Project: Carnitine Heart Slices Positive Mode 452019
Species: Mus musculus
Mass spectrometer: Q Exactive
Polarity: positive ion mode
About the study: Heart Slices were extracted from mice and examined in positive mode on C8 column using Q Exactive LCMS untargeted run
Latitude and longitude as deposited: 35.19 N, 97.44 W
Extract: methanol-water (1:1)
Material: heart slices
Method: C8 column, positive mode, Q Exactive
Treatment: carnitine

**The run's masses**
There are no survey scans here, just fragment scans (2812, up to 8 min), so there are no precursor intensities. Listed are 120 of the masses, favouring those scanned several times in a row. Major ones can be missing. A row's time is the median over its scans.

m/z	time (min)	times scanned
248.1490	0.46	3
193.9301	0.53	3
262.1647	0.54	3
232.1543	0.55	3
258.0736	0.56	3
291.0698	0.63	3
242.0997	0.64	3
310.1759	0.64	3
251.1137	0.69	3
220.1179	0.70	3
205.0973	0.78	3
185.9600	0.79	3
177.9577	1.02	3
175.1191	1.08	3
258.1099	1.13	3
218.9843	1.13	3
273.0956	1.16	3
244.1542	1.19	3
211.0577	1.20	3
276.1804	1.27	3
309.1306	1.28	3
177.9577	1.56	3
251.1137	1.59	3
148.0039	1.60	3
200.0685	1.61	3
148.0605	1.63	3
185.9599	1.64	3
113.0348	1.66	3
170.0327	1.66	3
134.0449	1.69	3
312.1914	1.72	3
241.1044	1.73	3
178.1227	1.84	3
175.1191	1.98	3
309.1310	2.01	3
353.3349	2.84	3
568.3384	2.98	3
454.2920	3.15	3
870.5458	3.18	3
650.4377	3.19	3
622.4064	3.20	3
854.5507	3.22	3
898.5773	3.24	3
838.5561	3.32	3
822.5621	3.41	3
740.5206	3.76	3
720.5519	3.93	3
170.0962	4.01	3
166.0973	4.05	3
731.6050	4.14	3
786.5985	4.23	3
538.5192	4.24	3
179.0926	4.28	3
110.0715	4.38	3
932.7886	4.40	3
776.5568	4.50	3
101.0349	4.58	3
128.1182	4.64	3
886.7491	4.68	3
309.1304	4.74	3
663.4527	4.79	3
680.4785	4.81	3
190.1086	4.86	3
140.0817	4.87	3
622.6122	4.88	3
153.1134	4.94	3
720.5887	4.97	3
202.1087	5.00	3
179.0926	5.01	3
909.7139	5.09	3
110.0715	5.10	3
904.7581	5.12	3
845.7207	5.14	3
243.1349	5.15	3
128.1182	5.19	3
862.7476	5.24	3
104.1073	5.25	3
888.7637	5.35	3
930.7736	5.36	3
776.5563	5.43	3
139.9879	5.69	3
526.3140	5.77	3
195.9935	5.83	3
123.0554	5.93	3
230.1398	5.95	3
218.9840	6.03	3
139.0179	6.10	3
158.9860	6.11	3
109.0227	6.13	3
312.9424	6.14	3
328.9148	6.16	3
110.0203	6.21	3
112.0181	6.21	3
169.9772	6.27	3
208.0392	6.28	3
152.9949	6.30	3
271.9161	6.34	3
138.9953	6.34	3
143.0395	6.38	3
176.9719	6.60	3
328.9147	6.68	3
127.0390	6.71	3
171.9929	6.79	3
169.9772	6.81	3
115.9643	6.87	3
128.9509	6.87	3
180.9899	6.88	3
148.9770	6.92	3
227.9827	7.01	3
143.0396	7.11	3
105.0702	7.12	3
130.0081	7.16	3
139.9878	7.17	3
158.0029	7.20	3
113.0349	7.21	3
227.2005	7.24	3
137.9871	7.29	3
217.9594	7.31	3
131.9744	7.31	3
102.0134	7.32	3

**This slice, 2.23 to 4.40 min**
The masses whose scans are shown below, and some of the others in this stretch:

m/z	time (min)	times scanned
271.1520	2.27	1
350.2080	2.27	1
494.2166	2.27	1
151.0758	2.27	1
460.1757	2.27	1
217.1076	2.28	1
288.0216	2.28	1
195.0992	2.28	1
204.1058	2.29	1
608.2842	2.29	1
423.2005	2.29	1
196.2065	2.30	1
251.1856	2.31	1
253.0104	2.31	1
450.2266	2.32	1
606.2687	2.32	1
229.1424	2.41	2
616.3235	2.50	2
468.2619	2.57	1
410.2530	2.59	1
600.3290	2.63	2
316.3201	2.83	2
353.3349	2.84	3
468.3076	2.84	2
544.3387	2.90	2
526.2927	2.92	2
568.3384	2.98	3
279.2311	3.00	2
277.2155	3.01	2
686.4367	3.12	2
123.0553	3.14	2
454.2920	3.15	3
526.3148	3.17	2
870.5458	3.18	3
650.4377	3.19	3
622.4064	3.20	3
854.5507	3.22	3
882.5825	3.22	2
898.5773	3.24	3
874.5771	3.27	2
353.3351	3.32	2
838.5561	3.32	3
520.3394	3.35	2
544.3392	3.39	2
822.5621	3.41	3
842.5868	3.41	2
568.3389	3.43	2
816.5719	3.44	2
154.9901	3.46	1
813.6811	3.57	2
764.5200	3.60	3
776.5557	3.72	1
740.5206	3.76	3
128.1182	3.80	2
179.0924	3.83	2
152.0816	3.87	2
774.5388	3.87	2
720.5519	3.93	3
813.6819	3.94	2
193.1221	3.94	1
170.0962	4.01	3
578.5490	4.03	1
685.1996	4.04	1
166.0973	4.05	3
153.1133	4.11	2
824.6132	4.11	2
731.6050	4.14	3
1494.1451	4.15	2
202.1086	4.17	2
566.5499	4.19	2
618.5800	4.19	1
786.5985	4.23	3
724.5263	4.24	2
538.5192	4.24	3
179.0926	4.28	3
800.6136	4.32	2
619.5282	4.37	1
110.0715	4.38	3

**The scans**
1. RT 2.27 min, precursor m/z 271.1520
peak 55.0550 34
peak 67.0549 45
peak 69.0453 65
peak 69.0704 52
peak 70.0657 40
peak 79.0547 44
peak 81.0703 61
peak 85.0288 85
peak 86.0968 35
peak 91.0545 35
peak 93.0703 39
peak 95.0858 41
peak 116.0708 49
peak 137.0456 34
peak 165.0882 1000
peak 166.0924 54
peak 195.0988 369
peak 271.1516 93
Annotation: Tentative composition C14H23O5+. This spectrum alone may not be enough to confirm it. Some main peaks are unassigned, so the spectrum may be mixed.

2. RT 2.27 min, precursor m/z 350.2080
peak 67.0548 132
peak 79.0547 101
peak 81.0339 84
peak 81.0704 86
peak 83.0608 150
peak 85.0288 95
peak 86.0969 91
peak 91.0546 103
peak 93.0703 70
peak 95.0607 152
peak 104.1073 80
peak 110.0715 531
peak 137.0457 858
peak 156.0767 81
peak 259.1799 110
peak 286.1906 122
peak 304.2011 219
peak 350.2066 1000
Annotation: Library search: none. No formula scored well. Low-mass fragments fit 156.0767 C6H10N3O2+, 110.0715 C5H8N3+, 104.1073 C5H14NO+, 95.0607 C5H7N2+, 93.0703 C7H9+, 91.0546 C7H7+, 86.0969 C5H12N+, 85.0288 C4H5O2+, 83.0608 C4H7N2+, 81.0704 C6H9+, 81.0339 C5H5O+, 79.0547 C6H7+, 67.0548 C5H7+. Commonly read as 110.0715 (histidine immonium), though other structures fit.

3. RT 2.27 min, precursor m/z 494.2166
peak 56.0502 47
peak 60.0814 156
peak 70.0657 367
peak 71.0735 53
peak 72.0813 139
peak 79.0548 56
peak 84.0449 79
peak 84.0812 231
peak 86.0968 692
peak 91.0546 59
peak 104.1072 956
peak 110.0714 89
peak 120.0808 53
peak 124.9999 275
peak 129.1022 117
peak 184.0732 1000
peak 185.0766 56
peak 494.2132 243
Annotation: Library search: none. No formula scored well. Low-mass fragments fit 120.0808 C8H10N+, 110.0714 C5H8N3+, 104.1072 C5H14NO+, 91.0546 C7H7+, 86.0968 C5H12N+, 84.0812 C5H10N+, 84.0449 C4H6NO+, 79.0548 C6H7+, 72.0813 C4H10N+, 70.0657 C4H8N+, 60.0814 C3H10N+. Commonly read as 104.1072 (choline), 84.0812 (lysine or pipecolate immonium), 70.0657 (proline immonium), though other structures fit.

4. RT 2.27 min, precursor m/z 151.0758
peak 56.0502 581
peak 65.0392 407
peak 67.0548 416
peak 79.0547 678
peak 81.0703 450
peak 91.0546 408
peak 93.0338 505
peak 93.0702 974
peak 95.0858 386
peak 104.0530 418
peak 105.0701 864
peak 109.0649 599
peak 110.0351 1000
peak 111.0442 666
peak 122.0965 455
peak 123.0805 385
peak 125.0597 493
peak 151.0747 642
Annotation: The ion is C9H11O2+. Confidence 0.92.
Assigned peaks:
- 65.0392 C5H5+ loss of C4H6O2
- 67.0548 C5H7+ loss of C4H4O2
- 79.0547 C6H7+ loss of C3H4O2
- 81.0703 C6H9+ loss of C3H2O2
- 91.0546 C7H7+ loss of C2H4O2
- 93.0338 C6H5O+ loss of C3H6O
- 93.0702 C7H9+ loss of C2H2O2
- 95.0858 C7H11+ loss of C2O2
- 105.0701 C8H9+ loss of CH2O2
- 109.0649 C7H9O+ loss of C2H2O
- 111.0442 C6H7O2+ loss of C3H4
- 123.0805 C8H11O+ loss of CO
- 125.0597 C7H9O2+ loss of C2H2
- 151.0747 C9H11O2+ precursor

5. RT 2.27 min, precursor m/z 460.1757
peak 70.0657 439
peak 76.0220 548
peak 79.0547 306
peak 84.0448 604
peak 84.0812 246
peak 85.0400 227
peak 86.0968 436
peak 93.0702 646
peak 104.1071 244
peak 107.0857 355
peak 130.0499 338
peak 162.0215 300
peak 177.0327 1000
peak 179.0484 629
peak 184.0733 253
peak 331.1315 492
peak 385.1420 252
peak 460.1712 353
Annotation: Tentative composition C19H30N3O8S+. Confidence 0.59.
Ranked candidates for C19H29N3O8S [M+H]+:
- CCC=CC=CC(CC(=O)O)SCC(NC(=O)CCC(N)C(=O)O)C(=O)NCC(=O)O (in silico), p=18%
- other, p=82%
Assigned peaks:
- 70.0657 C4H8N+
- 76.0220 C2H6NS+
- 79.0547 C6H7+
- 84.0448 C4H6NO+
- 84.0812 C5H10N+
- 85.0400 C3H5N2O+
- 86.0968 C5H12N+
- 93.0702 C7H9+
- 104.1071 C5H14NO+
- 107.0857 C8H11+
- 130.0499 C5H8NO3+
- 331.1315 C14H23N2O5S+
- 385.1420 C17H25N2O6S+ loss of C2H5NO2
- 460.1712 C19H30N3O8S+ precursor

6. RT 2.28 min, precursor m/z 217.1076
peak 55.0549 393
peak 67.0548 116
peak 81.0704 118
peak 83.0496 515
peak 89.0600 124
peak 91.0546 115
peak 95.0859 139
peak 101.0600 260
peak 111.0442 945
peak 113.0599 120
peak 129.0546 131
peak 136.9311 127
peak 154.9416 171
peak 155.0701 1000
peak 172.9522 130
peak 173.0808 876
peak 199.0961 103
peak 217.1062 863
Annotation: C10H17O5+; most likely C10H16O5 as [M+H]+. No structure assigned. Confidence 0.85.
Assigned peaks:
- 55.0549 C4H7+
- 67.0548 C5H7+
- 81.0704 C6H9+
- 83.0496 C5H7O+
- 89.0600 C4H9O2+
- 91.0546 C7H7+
- 95.0859 C7H11+
- 101.0600 C5H9O2+
- 111.0442 C6H7O2+
- 113.0599 C6H9O2+
- 129.0546 C6H9O3+ loss of C4H8O2
- 155.0701 C8H11O3+ loss of C2H6O2
- 173.0808 C8H13O4+ loss of C2H4O
- 199.0961 C10H15O4+ loss of H2O
- 217.1062 C10H17O5+ precursor

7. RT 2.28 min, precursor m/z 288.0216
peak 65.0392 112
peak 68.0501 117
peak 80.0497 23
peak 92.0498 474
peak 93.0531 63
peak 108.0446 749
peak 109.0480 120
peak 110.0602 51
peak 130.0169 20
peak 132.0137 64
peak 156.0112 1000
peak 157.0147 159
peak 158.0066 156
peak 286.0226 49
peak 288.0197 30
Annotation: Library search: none. No formula scored well. Low-mass fragments fit 108.0446 C6H6NO+, 68.0501 C4H6N+, 65.0392 C5H5+.

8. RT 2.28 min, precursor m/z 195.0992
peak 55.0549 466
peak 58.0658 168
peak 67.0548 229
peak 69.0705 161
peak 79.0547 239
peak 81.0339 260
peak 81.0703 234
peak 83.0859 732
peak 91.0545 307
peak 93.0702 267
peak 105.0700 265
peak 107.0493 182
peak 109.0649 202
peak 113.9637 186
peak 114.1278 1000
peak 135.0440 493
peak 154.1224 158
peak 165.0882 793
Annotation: Tentative composition C9H16NaO3+. This spectrum alone may not be enough to confirm it. Confidence 0.65.
Assigned peaks:
- 55.0549 C4H7+
- 67.0548 C5H7+
- 69.0705 C5H9+
- 79.0547 C6H7+
- 81.0339 C5H5O+
- 81.0703 C6H9+
- 83.0859 C6H11+
- 91.0545 C7H7+
- 93.0702 C7H9+
- 105.0700 C8H9+
- 107.0493 C7H7O+
- 109.0649 C7H9O+
- 165.0882 C8H14NaO2+ loss of CH2O

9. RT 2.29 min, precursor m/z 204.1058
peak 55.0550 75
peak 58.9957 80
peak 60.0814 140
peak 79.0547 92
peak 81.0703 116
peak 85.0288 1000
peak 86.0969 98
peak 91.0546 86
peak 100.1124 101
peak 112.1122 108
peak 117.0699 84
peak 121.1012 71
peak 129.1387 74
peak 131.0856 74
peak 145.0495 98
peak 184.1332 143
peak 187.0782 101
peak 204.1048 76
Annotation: Tentative composition C9H18NO2S+. This spectrum alone may not be enough to confirm it. Confidence 0.65.
Assigned peaks:
- 55.0550 C4H7+
- 58.9957 C2H3S+
- 60.0814 C3H10N+
- 79.0547 C6H7+
- 81.0703 C6H9+
- 85.0288 C4H5O2+
- 86.0969 C5H12N+
- 91.0546 C7H7+
- 100.1124 C6H14N+
- 112.1122 C7H14N+ loss of C2H4O2S
- 117.0699 C9H9+
- 121.1012 C9H13+
- 204.1048 C9H18NO2S+ precursor

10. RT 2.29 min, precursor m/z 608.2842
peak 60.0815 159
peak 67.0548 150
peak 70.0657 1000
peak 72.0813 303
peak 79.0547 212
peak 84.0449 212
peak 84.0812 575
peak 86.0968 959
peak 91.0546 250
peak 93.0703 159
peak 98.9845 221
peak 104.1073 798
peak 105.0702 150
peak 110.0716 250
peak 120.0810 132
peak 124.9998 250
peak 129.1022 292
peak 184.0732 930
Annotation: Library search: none. No formula scored well. Low-mass fragments fit 120.0810 C8H10N+, 110.0716 C5H8N3+, 105.0702 C8H9+, 104.1073 C5H14NO+, 93.0703 C7H9+, 91.0546 C7H7+, 86.0968 C5H12N+, 84.0812 C5H10N+, 84.0449 C4H6NO+, 79.0547 C6H7+, 72.0813 C4H10N+, 70.0657 C4H8N+, 67.0548 C5H7+, 60.0815 C3H10N+. Commonly read as 110.0716 (histidine immonium), 104.1073 (choline), 91.0546 (benzyl or tropylium), though other structures fit.

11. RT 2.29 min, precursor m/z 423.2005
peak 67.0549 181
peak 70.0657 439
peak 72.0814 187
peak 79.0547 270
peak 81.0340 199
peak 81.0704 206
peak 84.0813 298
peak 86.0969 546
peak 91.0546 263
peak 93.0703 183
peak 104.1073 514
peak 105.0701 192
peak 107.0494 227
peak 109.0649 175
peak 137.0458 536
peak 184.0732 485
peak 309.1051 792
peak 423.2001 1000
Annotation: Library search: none. No formula scored well. Low-mass fragments fit 109.0649 C7H9O+, 107.0494 C7H7O+, 105.0701 C8H9+, 104.1073 C5H14NO+, 93.0703 C7H9+, 91.0546 C7H7+, 86.0969 C5H12N+, 84.0813 C5H10N+, 81.0704 C6H9+, 81.0340 C5H5O+, 79.0547 C6H7+, 72.0814 C4H10N+, 70.0657 C4H8N+, 67.0549 C5H7+. Commonly read as 104.1073 (choline), 91.0546 (benzyl or tropylium), 84.0813 (lysine or pipecolate immonium), though other structures fit.

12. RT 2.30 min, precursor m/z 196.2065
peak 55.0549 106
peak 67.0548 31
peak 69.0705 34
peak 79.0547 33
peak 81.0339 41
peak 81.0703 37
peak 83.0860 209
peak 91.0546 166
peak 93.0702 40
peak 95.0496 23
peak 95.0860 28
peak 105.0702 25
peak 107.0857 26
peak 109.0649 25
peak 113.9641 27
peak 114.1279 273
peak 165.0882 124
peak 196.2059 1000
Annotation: C13H26N+; most likely C13H25N as [M+H]+. No structure assigned. Confidence 0.81.
Ranked candidates for C13H25N [M+H]+:
- N,N-Dicyclohexylmethylamine, CN(C1CCCCC1)C1CCCCC1, p=15%
- other, p=85%
Assigned peaks:
- 55.0549 C4H7+
- 67.0548 C5H7+
- 69.0705 C5H9+
- 79.0547 C6H7+
- 81.0703 C6H9+
- 83.0860 C6H11+
- 93.0702 C7H9+
- 95.0860 C7H11+
- 107.0857 C8H11+
- 114.1279 C7H16N+ loss of C6H10
- 196.2059 C13H26N+ precursor

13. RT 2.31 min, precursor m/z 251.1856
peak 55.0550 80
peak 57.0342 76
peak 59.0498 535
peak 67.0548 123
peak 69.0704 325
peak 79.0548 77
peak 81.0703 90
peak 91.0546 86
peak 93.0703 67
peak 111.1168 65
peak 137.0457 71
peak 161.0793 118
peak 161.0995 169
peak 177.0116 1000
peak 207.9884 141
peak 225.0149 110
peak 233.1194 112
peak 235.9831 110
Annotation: The ion is C12H27O5+. A better scan would help confirm this. Some main peaks are unassigned, so the spectrum may be mixed.

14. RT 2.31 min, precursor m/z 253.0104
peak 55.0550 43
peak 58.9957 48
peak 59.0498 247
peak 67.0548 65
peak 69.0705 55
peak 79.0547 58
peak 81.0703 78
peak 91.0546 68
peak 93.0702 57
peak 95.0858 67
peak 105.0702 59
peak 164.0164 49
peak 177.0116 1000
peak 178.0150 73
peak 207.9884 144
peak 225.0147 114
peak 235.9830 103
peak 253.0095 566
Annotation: Tentatively Oc1ccc2nc(C3=NC(O)CS3)sc2c1 (C10H8N2O2S2, [M+H]+). Confidence 0.56.
Ranked candidates for C10H8N2O2S2 [M+H]+:
- Oc1ccc2nc(C3=NC(O)CS3)sc2c1, p=56%
- other, p=44%
Assigned peaks:
- 58.9957 C2H3S+
- 79.0547 C6H7+
- 91.0546 C7H7+
- 93.0702 C7H9+
- 105.0702 C8H9+
- 164.0164 C8H6NOS+ loss of C2H3NOS
- 177.0116 C8H5N2OS+ loss of C2H4OS
- 207.9884 C9H6NOS2+ loss of CH3NO
- 225.0147 C9H9N2OS2+ loss of CO
- 235.9830 C10H6NO2S2+ loss of NH3
- 253.0095 C10H9N2O2S2+ precursor

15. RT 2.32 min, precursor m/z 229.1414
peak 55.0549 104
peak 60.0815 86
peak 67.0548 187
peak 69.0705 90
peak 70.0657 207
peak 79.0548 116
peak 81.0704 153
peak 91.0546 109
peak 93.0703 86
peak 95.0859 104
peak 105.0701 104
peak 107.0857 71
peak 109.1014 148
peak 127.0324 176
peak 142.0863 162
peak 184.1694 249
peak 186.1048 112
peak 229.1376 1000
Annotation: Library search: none. No formula scored well. Low-mass fragments fit 70.0657 C4H8N+, 60.0815 C3H10N+. Commonly read as 70.0657 (proline immonium), though other structures fit.

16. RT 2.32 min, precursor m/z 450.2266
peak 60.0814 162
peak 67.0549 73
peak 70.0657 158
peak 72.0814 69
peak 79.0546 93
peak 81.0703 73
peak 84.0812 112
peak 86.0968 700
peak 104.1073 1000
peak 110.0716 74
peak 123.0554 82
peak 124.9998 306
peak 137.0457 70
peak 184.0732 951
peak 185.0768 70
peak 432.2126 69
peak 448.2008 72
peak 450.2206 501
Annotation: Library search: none. No formula scored well. Low-mass fragments fit 110.0716 C5H8N3+, 104.1073 C5H14NO+, 86.0968 C5H12N+, 84.0812 C5H10N+, 81.0703 C6H9+, 79.0546 C6H7+, 72.0814 C4H10N+, 70.0657 C4H8N+, 67.0549 C5H7+, 60.0814 C3H10N+. Commonly read as 104.1073 (choline), 70.0657 (proline immonium), though other structures fit.

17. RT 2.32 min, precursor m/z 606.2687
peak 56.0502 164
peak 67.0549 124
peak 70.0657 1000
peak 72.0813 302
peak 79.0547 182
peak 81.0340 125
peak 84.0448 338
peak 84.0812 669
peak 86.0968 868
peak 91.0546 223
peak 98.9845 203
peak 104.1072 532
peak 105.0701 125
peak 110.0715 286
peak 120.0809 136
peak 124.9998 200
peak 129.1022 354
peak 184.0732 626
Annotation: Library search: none. No formula scored well. Low-mass fragments fit 120.0809 C8H10N+, 110.0715 C5H8N3+, 105.0701 C8H9+, 104.1072 C5H14NO+, 91.0546 C7H7+, 86.0968 C5H12N+, 84.0812 C5H10N+, 84.0448 C4H6NO+, 81.0340 C5H5O+, 79.0547 C6H7+, 72.0813 C4H10N+, 70.0657 C4H8N+, 67.0549 C5H7+, 56.0502 C3H6N+. Commonly read as 110.0715 (histidine immonium), 104.1072 (choline), 91.0546 (benzyl or tropylium), though other structures fit.

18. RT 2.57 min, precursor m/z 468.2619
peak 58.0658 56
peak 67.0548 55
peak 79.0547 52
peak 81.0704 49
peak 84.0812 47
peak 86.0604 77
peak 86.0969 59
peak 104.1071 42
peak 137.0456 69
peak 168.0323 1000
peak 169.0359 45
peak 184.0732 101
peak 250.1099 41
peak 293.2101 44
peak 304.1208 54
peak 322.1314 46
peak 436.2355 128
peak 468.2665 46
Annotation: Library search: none. No formula scored well. Low-mass fragments fit 86.0969 C5H12N+, 86.0604 C4H8NO+, 79.0547 C6H7+, 67.0548 C5H7+, 58.0658 C3H8N+.

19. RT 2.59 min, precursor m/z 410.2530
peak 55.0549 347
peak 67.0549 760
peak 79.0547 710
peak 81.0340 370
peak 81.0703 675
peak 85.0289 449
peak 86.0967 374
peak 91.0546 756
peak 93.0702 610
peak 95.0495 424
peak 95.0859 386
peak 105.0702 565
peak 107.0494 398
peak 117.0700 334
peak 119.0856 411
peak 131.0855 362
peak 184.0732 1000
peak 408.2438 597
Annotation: [M+H]+ of CAR 15:4;O2, C22H35NO6 (rule-based lipid annotation).
Assigned peaks:
- 55.0549 C4H7+
- 67.0549 C5H7+
- 79.0547 C6H7+
- 81.0340 C5H5O+
- 81.0703 C6H9+
- 85.0289 C4H5O2+
- 86.0967 C5H12N+
- 91.0546 C7H7+
- 93.0702 C7H9+
- 95.0495 C6H7O+
- 95.0859 C7H11+
- 105.0702 C8H9+
- 107.0494 C7H7O+
- 117.0700 C9H9+
- 119.0856 C9H11+
- 131.0855 C10H11+

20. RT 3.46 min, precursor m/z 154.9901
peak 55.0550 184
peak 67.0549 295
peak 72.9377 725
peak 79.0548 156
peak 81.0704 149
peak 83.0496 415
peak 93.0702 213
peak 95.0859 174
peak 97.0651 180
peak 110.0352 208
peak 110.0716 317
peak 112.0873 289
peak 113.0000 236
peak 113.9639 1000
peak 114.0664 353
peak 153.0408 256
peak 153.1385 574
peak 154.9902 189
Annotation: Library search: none. No formula scored well.

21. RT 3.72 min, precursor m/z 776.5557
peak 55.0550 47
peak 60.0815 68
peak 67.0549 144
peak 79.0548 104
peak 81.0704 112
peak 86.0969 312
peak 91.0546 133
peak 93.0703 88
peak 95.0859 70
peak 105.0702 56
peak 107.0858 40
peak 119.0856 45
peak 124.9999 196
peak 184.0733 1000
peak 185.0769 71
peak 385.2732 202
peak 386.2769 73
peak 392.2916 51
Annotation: Tentative composition C45H79NO7P+. Confidence 0.85.
Assigned peaks:
- 55.0550 C4H7+
- 60.0815 C3H10N+
- 67.0549 C5H7+
- 79.0548 C6H7+
- 81.0704 C6H9+
- 86.0969 C5H12N+
- 91.0546 C7H7+
- 93.0703 C7H9+
- 95.0859 C7H11+
- 105.0702 C8H9+
- 107.0858 C8H11+
- 119.0856 C9H11+
- 124.9999 C2H6O4P+
- 392.2916 C20H43NO4P+

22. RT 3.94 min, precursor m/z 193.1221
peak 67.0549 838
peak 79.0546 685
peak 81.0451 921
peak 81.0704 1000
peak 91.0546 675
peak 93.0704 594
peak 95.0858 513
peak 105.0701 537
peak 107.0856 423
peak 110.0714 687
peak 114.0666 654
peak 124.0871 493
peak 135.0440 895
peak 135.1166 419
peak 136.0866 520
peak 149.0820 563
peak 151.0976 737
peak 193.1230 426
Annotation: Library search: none. No formula scored well. Low-mass fragments fit 136.0866 C7H10N3+, 135.1166 C10H15+, 124.0871 C6H10N3+, 114.0666 C4H8N3O+, 107.0856 C8H11+, 105.0701 C8H9+, 95.0858 C7H11+, 93.0704 C7H9+, 91.0546 C7H7+, 81.0704 C6H9+, 79.0546 C6H7+, 67.0549 C5H7+. Commonly read as 91.0546 (benzyl or tropylium), though other structures fit.

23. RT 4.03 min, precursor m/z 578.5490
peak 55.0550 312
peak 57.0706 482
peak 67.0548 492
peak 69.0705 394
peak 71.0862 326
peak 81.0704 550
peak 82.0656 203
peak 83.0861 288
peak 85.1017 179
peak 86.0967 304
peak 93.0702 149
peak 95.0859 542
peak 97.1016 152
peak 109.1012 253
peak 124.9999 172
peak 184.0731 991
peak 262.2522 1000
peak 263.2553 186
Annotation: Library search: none. No formula scored well. Low-mass fragments fit 109.1012 C8H13+, 97.1016 C7H13+, 95.0859 C7H11+, 93.0702 C7H9+, 86.0967 C5H12N+, 85.1017 C6H13+, 83.0861 C6H11+, 82.0656 C5H8N+, 81.0704 C6H9+, 71.0862 C5H11+, 69.0705 C5H9+, 67.0548 C5H7+, 57.0706 C4H9+, 55.0550 C4H7+.

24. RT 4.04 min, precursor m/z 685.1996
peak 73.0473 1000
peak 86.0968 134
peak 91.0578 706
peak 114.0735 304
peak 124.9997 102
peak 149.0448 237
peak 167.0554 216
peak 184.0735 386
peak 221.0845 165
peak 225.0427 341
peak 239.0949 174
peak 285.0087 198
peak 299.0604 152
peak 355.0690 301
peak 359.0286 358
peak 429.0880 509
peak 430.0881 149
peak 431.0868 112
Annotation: Reads as siloxane background ion. Confidence 0.95.

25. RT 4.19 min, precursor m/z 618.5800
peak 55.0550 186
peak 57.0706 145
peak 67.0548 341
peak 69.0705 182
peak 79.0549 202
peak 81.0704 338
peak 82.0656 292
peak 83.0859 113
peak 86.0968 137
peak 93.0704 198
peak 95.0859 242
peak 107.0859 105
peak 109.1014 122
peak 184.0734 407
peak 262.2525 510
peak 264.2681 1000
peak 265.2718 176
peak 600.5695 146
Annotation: [M+H]+ of Cer 40:3;O2, C40H75NO3 (rule-based lipid annotation).
Assigned peaks:
- 55.0550 C4H7+
- 57.0706 C4H9+
- 67.0548 C5H7+
- 69.0705 C5H9+
- 79.0549 C6H7+
- 81.0704 C6H9+
- 82.0656 C5H8N+
- 83.0859 C6H11+
- 93.0704 C7H9+
- 95.0859 C7H11+
- 107.0859 C8H11+
- 109.1014 C8H13+
- 262.2525 C18H32N+
- 264.2681 C18H34N+

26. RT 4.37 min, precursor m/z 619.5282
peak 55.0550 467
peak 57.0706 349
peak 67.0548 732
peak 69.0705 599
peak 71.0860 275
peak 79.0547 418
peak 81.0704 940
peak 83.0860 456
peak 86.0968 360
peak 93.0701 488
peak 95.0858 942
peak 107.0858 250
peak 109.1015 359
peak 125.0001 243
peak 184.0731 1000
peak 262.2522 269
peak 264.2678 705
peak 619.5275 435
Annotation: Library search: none. No formula scored well. Low-mass fragments fit 109.1015 C8H13+, 107.0858 C8H11+, 95.0858 C7H11+, 93.0701 C7H9+, 86.0968 C5H12N+, 83.0860 C6H11+, 81.0704 C6H9+, 79.0547 C6H7+, 71.0860 C5H11+, 69.0705 C5H9+, 67.0548 C5H7+, 57.0706 C4H9+, 55.0550 C4H7+.

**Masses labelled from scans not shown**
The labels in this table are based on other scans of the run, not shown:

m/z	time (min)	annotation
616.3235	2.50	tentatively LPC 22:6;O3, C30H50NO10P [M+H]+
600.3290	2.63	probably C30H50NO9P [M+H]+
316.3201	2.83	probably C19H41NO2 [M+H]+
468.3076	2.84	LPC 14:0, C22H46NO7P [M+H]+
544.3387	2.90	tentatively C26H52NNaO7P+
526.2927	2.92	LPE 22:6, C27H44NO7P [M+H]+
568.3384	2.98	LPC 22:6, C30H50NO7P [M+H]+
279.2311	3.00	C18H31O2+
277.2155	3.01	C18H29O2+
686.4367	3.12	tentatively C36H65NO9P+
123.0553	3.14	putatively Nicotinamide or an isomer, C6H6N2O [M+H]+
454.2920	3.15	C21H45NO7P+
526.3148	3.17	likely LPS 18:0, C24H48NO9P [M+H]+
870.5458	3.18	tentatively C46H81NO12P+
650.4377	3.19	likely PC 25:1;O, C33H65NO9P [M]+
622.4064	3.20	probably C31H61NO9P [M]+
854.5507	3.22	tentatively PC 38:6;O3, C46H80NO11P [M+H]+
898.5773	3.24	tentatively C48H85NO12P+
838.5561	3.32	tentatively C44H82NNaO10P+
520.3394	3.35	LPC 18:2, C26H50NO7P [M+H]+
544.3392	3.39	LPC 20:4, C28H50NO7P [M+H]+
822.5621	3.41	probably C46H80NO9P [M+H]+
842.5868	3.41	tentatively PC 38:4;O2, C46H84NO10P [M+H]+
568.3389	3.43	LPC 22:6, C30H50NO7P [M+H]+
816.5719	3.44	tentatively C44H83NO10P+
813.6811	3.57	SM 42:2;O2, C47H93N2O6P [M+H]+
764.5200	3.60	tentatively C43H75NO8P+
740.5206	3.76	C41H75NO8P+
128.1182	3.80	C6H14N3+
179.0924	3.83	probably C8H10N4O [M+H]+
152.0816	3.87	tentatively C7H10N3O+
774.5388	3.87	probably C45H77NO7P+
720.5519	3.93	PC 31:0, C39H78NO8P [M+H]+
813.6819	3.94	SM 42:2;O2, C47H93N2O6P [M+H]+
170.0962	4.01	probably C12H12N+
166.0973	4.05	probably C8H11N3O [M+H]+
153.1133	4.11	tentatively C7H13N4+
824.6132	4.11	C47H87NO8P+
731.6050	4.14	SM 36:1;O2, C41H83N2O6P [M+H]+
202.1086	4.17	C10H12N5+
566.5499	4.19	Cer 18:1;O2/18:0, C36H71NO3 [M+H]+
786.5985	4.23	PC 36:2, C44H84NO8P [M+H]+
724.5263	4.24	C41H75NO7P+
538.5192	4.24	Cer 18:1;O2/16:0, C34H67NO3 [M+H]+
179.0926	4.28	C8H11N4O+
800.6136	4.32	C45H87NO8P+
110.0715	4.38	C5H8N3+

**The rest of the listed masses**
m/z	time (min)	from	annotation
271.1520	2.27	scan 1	tentatively C14H23O5+ (the spectrum may be mixed)
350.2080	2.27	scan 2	unknown
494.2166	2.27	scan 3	unknown
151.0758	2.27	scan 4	C9H11O2+
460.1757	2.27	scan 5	tentatively C19H30N3O8S+
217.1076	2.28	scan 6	probably C10H16O5 [M+H]+
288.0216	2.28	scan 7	unknown
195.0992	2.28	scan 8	tentatively C9H16NaO3+
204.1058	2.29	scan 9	tentatively C9H18NO2S+
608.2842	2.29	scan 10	unknown
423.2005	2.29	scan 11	unknown
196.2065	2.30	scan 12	probably C13H25N [M+H]+
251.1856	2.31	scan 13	probably C12H27O5+ (the spectrum may be mixed)
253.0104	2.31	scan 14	tentatively Oc1ccc2nc(C3=NC(O)CS3)sc2c1, C10H8N2O2S2 [M+H]+
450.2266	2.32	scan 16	unknown
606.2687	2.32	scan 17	unknown
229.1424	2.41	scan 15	unknown
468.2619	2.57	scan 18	unknown
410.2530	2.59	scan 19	CAR 15:4;O2, C22H35NO6 [M+H]+
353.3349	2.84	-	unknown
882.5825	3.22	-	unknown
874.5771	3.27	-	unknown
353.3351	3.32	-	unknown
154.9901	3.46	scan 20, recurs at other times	unknown (perhaps background, or a peak's tail)
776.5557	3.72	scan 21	tentatively C45H79NO7P+
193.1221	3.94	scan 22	unknown
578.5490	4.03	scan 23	unknown
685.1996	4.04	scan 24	probably a siloxane background ion
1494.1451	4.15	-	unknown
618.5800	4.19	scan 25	Cer 40:3;O2, C40H75NO3 [M+H]+
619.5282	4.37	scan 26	unknown